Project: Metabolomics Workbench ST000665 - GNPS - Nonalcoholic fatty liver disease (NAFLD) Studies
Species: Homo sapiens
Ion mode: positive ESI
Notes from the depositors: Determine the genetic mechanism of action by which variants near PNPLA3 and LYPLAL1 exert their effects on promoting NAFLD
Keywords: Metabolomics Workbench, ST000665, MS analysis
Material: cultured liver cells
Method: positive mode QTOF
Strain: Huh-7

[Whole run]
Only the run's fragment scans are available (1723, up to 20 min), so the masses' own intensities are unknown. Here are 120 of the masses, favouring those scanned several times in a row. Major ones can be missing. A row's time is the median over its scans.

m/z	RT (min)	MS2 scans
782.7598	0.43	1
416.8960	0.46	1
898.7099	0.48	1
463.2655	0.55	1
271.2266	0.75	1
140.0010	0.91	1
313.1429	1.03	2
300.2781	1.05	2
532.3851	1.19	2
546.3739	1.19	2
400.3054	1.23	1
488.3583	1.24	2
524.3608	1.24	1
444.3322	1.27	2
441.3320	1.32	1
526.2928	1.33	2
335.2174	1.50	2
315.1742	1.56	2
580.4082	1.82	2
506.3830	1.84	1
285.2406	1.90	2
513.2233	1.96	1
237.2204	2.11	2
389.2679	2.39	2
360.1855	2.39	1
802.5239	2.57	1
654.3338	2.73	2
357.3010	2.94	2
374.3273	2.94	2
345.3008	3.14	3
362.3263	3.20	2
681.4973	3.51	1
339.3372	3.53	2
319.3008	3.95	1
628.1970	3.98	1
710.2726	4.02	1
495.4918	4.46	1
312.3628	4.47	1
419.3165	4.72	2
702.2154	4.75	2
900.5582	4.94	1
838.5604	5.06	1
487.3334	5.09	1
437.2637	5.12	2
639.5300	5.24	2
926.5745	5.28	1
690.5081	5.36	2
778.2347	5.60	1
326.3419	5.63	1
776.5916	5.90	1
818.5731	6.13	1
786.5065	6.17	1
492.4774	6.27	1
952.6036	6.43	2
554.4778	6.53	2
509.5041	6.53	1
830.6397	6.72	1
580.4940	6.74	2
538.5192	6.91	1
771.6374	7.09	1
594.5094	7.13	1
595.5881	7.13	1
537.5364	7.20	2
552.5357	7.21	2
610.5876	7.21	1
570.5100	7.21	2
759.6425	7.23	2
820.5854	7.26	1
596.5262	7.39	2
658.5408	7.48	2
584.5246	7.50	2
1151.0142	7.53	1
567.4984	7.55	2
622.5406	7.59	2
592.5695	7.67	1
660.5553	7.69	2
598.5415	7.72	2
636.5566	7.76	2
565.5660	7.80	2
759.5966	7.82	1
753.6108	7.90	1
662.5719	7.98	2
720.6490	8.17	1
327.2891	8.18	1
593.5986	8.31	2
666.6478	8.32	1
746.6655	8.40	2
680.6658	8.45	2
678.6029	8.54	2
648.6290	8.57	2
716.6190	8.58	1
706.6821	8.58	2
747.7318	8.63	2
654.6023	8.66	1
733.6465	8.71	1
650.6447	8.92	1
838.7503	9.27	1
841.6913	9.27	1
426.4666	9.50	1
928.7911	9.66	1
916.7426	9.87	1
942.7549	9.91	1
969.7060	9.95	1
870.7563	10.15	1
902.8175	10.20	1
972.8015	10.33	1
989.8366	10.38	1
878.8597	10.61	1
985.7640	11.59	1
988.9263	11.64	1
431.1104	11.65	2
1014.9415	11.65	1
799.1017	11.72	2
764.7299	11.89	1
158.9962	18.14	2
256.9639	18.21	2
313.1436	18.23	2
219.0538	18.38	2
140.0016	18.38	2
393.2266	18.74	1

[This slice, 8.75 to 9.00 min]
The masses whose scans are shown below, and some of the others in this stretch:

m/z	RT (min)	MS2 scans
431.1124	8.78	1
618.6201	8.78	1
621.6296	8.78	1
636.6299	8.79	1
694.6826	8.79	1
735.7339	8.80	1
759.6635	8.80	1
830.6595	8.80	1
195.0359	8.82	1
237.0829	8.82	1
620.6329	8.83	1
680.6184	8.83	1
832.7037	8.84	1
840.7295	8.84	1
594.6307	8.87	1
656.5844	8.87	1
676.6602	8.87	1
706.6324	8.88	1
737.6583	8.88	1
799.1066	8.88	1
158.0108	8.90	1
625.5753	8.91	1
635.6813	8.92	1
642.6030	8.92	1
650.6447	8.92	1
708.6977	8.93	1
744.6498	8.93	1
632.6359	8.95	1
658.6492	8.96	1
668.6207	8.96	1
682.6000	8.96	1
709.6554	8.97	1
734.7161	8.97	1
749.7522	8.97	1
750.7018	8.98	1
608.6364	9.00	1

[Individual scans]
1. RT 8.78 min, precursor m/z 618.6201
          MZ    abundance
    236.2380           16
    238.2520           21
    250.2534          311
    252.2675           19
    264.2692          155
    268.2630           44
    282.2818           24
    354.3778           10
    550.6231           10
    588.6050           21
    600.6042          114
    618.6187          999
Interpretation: Composition C41H80NO2+; not identified further. (p = 1.00). Likely class: Sphingolipids.
Assigned peaks: m/z 618.6187 precursor | m/z 268.2630 C17H34NO+ | m/z 264.2692 C18H34N+ | m/z 252.2675 C17H34N+ | m/z 250.2534 C17H32N+ | m/z 238.2520 C16H32N+ | m/z 236.2380 C16H30N+

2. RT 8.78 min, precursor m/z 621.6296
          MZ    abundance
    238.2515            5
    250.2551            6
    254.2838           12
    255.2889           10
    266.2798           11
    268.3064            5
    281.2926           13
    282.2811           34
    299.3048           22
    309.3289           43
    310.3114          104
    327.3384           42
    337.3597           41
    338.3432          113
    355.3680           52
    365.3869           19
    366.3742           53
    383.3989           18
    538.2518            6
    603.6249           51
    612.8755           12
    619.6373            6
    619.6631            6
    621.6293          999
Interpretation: Likely formula C40H80N2O2 ([M+H]+, ion C40H81N2O2+). (p = 0.97).
Possible structures for C40H80N2O2 [M+H]+ (probability): CCCCCCCCCCCCCCCCCCCC(=O)NCCNC(=O)CCCCCCCCCCCCCCCCC (in silico), p=0.21 | none of these, p=0.79
Assigned peaks: m/z 621.6293 precursor | m/z 383.3989 C24H51N2O+ | m/z 366.3742 C24H48NO+ | m/z 355.3680 C22H47N2O+ | m/z 338.3432 C22H44NO+ | m/z 337.3597 C22H45N2+ | m/z 327.3384 C20H43N2O+ | m/z 310.3114 C20H40NO+ | m/z 309.3289 C20H41N2+ | m/z 299.3048 C18H39N2O+ | m/z 282.2811 C18H36NO+ | m/z 254.2838 C17H36N+ | m/z 250.2551 C17H32N+

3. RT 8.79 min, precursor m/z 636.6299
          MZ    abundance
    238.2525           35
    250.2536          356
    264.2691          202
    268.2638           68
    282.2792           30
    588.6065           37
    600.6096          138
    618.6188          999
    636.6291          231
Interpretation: Composition C41H82NO3+; not identified further. (p = 1.00). Likely class: Sphingolipids.
Assigned peaks: m/z 636.6291 precursor | m/z 618.6188 C41H80NO2+ | m/z 600.6096 C41H78NO+ | m/z 268.2638 C17H34NO+ | m/z 264.2691 C18H34N+ | m/z 250.2536 C17H32N+

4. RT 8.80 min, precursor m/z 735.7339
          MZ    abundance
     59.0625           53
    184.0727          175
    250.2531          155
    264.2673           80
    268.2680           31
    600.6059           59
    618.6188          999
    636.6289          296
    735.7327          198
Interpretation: Candidate ion formulas, none certain: C47H95N2O3+, score 0.36. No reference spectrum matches.

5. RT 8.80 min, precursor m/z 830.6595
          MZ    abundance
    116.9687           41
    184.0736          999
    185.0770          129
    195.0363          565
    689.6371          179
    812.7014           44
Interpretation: Precursor ion composition C47H93NO8P+; no structure assigned.
Assigned peaks: m/z 184.0736 C5H15NO4P+

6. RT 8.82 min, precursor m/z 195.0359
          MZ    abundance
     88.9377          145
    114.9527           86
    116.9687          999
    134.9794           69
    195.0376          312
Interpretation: Reads as inorganic or metal-containing ion. (p = 0.80)

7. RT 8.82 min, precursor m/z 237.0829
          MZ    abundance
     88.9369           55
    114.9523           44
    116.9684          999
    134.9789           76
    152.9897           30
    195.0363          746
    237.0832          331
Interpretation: Reads as inorganic or metal-containing ion. (p = 0.93)

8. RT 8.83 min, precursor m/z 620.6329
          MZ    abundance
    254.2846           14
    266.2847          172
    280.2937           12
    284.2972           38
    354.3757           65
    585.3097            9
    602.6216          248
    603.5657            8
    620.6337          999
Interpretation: Composition C41H82NO2+; not identified further. (p = 1.00). Likely class: Sphingolipids.
Assigned peaks: m/z 620.6337 precursor | m/z 602.6216 C41H80NO+ | m/z 354.3757 C23H48NO+ | m/z 284.2972 C18H38NO+ | m/z 266.2847 C18H36N+ | m/z 254.2846 C17H36N+

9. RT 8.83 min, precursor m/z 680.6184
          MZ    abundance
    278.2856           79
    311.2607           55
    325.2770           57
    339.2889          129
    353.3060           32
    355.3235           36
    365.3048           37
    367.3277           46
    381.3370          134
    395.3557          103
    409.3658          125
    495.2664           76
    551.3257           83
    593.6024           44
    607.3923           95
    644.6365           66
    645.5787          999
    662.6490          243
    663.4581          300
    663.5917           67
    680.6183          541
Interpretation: Likely formula C42H78O5 ([M+NH4]+, ion C42H82NO5+). (p = 0.97). Likely class: Glycerolipids.
Assigned peaks: m/z 680.6183 precursor | m/z 663.5917 C42H79O5+ | m/z 645.5787 C42H77O4+ | m/z 409.3658 C26H49O3+ | m/z 381.3370 C24H45O3+ | m/z 339.2889 C21H39O3+ | m/z 311.2607 C19H35O3+ | m/z 278.2856 C19H36N+

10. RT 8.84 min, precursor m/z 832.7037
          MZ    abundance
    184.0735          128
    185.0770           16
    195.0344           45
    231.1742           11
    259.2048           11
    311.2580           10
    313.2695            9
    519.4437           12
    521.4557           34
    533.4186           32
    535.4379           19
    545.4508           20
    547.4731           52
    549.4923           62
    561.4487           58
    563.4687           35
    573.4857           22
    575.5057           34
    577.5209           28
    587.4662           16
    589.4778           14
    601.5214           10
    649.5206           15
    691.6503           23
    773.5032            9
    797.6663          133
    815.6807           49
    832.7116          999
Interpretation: Mass differences fit NH3 to 815.6807, H2O + NH3 to 797.6663. Formula: undetermined. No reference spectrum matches.

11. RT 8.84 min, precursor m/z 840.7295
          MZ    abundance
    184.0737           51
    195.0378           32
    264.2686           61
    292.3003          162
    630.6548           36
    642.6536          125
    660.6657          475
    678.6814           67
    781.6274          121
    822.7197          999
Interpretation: Likely formula C50H97NO8 ([M+H]+, ion C50H98NO8+). (p = 0.97). Likely class: Sphingolipids.
Assigned peaks: m/z 822.7197 C50H96NO7+ | m/z 678.6814 C44H88NO3+ | m/z 660.6657 C44H86NO2+ | m/z 642.6536 C44H84NO+ | m/z 292.3003 C20H38N+ | m/z 264.2686 C18H34N+

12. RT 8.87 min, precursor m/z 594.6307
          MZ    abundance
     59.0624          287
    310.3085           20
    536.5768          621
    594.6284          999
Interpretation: Reads as inorganic or metal-containing ion. (p = 0.80)

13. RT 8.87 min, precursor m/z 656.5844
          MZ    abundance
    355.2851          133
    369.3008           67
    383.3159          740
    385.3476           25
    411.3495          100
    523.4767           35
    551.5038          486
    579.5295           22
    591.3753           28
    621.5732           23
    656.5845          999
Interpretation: Lipid: TG 36:0 (C39H74O6, [M+NH4]+).
Assigned peaks: m/z 656.5845 precursor | m/z 551.5038 C35H67O4+ | m/z 411.3495 C25H47O4+ | m/z 383.3159 C23H43O4+ | m/z 369.3008 C22H41O4+ | m/z 355.2851 C21H39O4+

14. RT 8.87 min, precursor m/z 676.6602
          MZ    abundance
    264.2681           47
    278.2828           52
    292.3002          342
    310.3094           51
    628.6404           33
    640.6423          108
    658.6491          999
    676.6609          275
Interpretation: A weak lead: Cer 44:2;O2, C44H85NO3, [M+H]+. (p = 0.99).
Assigned peaks: m/z 676.6609 precursor | m/z 658.6491 C44H84NO2+ | m/z 640.6423 C44H82NO+ | m/z 310.3094 C20H40NO+ | m/z 292.3002 C20H38N+ | m/z 264.2681 C18H34N+

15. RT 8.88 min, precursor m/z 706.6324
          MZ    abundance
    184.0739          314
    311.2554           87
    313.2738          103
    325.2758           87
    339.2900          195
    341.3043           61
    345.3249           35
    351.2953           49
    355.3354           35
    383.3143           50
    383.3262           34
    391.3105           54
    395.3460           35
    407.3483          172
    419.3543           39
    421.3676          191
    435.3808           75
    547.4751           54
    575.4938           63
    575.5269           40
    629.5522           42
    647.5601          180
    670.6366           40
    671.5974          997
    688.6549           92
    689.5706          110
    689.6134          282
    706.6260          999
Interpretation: Mass differences fit H2O + NH3 to 671.5974, C3H9N to 647.5601. Formula: undetermined. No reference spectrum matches.

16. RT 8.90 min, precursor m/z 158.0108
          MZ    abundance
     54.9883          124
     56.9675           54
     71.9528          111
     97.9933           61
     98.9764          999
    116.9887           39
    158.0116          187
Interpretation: Reads as inorganic or metal-containing ion. (p = 0.80)

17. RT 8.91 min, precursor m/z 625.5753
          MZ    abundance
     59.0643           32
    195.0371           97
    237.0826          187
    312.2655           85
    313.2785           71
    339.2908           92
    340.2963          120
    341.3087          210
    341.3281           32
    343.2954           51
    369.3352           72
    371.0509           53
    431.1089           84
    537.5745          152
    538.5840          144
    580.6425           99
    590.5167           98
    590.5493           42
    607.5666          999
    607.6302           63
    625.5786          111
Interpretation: Tentative composition C39H77O5+.
Assigned peaks: m/z 625.5786 precursor | m/z 607.5666 C39H75O4+ | m/z 369.3352 C23H45O3+ | m/z 339.2908 C21H39O3+

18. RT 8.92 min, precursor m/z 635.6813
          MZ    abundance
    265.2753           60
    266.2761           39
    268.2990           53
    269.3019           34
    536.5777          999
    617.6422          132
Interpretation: Candidate ion formulas, none certain: C42H87N2O+, score 0.60. Top candidate: [M+H]+ of C42H86N2O. Assuming C42H87N2O+: assigned ions: 536.5777 C36H74NO+, 268.2990 C18H38N+. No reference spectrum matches.

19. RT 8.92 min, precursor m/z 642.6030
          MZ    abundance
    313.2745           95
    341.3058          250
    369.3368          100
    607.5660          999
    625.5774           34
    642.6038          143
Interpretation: DG 36:0, C39H76O5, [M+NH4]+; diacylglycerol by its class-specific fragments.
Assigned peaks: m/z 642.6038 precursor | m/z 607.5660 C39H75O4+ | m/z 369.3368 C23H45O3+ | m/z 341.3058 C21H41O3+ | m/z 313.2745 C19H37O3+

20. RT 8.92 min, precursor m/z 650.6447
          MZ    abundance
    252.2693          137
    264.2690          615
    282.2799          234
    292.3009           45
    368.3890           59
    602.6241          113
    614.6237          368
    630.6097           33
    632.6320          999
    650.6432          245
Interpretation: Level 3: Cer 18:1;O2/24:0 | C42H83NO3 | [M+H]+.
Assigned peaks: m/z 650.6432 precursor | m/z 632.6320 C42H82NO2+ | m/z 614.6237 C42H80NO+ | m/z 602.6241 C41H80NO+ | m/z 368.3890 C24H50NO+ | m/z 292.3009 C20H38N+ | m/z 282.2799 C18H36NO+ | m/z 264.2690 C18H34N+ | m/z 252.2693 C17H34N+

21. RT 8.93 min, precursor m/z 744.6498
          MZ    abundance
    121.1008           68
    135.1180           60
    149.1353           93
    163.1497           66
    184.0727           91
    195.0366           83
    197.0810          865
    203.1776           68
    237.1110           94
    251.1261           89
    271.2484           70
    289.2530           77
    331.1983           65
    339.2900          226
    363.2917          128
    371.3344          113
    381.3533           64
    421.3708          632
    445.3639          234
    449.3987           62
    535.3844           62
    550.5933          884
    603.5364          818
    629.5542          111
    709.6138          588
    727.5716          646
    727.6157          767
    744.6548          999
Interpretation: Composition C47H86NO5+; not identified further. (p = 0.95). Likely class: Glycerolipids. This scan alone may not settle the call.
Assigned peaks: m/z 744.6548 precursor | m/z 709.6138 C47H81O4+ | m/z 629.5542 C41H73O4+ | m/z 603.5364 C39H71O4+ | m/z 550.5933 C37H76NO+ | m/z 449.3987 C29H53O3+ | m/z 421.3708 C27H49O3+ | m/z 381.3533 C28H45+ | m/z 363.2917 C23H39O3+ | m/z 339.2900 C21H39O3+ | m/z 289.2530 C20H33O+ | m/z 197.0810 C10H13O4+ | m/z 135.1180 C10H15+ | m/z 121.1008 C9H13+

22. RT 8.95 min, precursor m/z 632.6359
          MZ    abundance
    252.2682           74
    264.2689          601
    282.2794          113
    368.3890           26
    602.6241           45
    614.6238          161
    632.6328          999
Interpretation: Appears at about the same time as scan 20, and together they fit one molecule, C42H83NO3, as [M+H]+ there and [M+H-H2O]+ here. The ion is then C42H82NO2+.
Assigned peaks: m/z 632.6328 precursor | m/z 614.6238 C42H80NO+ | m/z 602.6241 C41H80NO+ | m/z 368.3890 C24H50NO+ | m/z 282.2794 C18H36NO+ | m/z 264.2689 C18H34N+ | m/z 252.2682 C17H34N+

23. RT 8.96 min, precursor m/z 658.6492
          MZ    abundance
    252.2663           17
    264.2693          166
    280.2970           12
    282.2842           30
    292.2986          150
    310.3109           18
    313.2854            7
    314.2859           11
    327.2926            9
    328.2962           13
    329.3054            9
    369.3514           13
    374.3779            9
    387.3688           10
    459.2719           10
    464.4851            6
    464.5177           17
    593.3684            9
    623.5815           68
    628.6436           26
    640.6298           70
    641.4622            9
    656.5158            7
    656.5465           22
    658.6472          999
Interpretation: Lipid: Cer 44:2;O2 (C44H85NO3, [M+H-H2O]+).
Assigned peaks: m/z 658.6472 precursor | m/z 628.6436 C43H82NO+ | m/z 464.5177 C32H66N+ | m/z 374.3779 C26H48N+ | m/z 314.2859 C22H36N+ | m/z 310.3109 C20H40NO+ | m/z 292.2986 C20H38N+ | m/z 264.2693 C18H34N+

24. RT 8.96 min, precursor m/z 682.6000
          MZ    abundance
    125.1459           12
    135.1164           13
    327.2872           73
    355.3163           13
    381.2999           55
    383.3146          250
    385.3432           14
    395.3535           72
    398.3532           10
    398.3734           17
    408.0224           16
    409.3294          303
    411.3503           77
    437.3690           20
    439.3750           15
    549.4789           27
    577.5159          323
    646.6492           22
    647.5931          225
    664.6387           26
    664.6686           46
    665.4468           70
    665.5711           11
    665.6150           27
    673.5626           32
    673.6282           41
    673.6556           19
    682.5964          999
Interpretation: Composition C41H80NO6+; not identified further. This scan alone may not settle the call.

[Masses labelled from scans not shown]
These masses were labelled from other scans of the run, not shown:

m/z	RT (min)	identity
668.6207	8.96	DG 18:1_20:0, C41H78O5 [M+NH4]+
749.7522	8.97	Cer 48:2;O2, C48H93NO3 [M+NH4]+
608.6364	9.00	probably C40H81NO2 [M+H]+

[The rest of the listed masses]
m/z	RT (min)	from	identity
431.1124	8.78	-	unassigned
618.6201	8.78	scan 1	C41H80NO2+
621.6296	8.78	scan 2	probably C40H80N2O2 [M+H]+
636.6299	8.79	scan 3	C41H82NO3+
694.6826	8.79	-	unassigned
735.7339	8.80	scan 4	unassigned
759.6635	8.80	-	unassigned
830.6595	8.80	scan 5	C47H93NO8P+
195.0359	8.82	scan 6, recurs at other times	probably an inorganic or metal-containing ion (perhaps background, or a peak's tail)
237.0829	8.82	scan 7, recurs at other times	probably an inorganic or metal-containing ion (perhaps background, or a peak's tail)
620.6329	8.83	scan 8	C41H82NO2+
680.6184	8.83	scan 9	probably C42H78O5 [M+NH4]+
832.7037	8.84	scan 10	unassigned
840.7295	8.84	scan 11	probably C50H97NO8 [M+H]+
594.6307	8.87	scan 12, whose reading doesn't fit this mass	unassigned
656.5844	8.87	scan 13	TG 36:0, C39H74O6 [M+NH4]+
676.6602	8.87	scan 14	tentatively Cer 44:2;O2, C44H85NO3 [M+H]+
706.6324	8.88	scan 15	unassigned
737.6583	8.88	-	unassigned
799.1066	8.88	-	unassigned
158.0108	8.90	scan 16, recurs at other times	probably an inorganic or metal-containing ion (perhaps background, or a peak's tail)
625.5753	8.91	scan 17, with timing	probably [M+H]+ of the molecule that gives 642.6030 (DG 36:0)
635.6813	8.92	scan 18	unassigned
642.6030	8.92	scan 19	DG 36:0, C39H76O5 [M+NH4]+
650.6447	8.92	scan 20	Cer 18:1;O2/24:0, C42H83NO3 [M+H]+
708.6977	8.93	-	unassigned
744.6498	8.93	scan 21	probably C47H86NO5+
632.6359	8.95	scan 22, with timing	probably [M+H-H2O]+ of the molecule that gives 650.6447 (Cer 18:1;O2/24:0)
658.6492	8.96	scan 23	Cer 44:2;O2, C44H85NO3 [M+H-H2O]+
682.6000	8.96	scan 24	probably C41H80NO6+
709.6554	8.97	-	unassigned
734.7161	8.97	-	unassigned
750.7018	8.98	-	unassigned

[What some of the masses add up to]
- At 8.92 min, 2 masses probably come from one molecule, DG 36:0 (C39H76O5): 642.6030 [M+NH4]+ and 625.5753 [M+H]+.
- At 8.92 min, 2 masses probably come from one molecule, Cer 18:1;O2/24:0 (C42H83NO3): 650.6447 [M+H]+ and 632.6359 [M+H-H2O]+.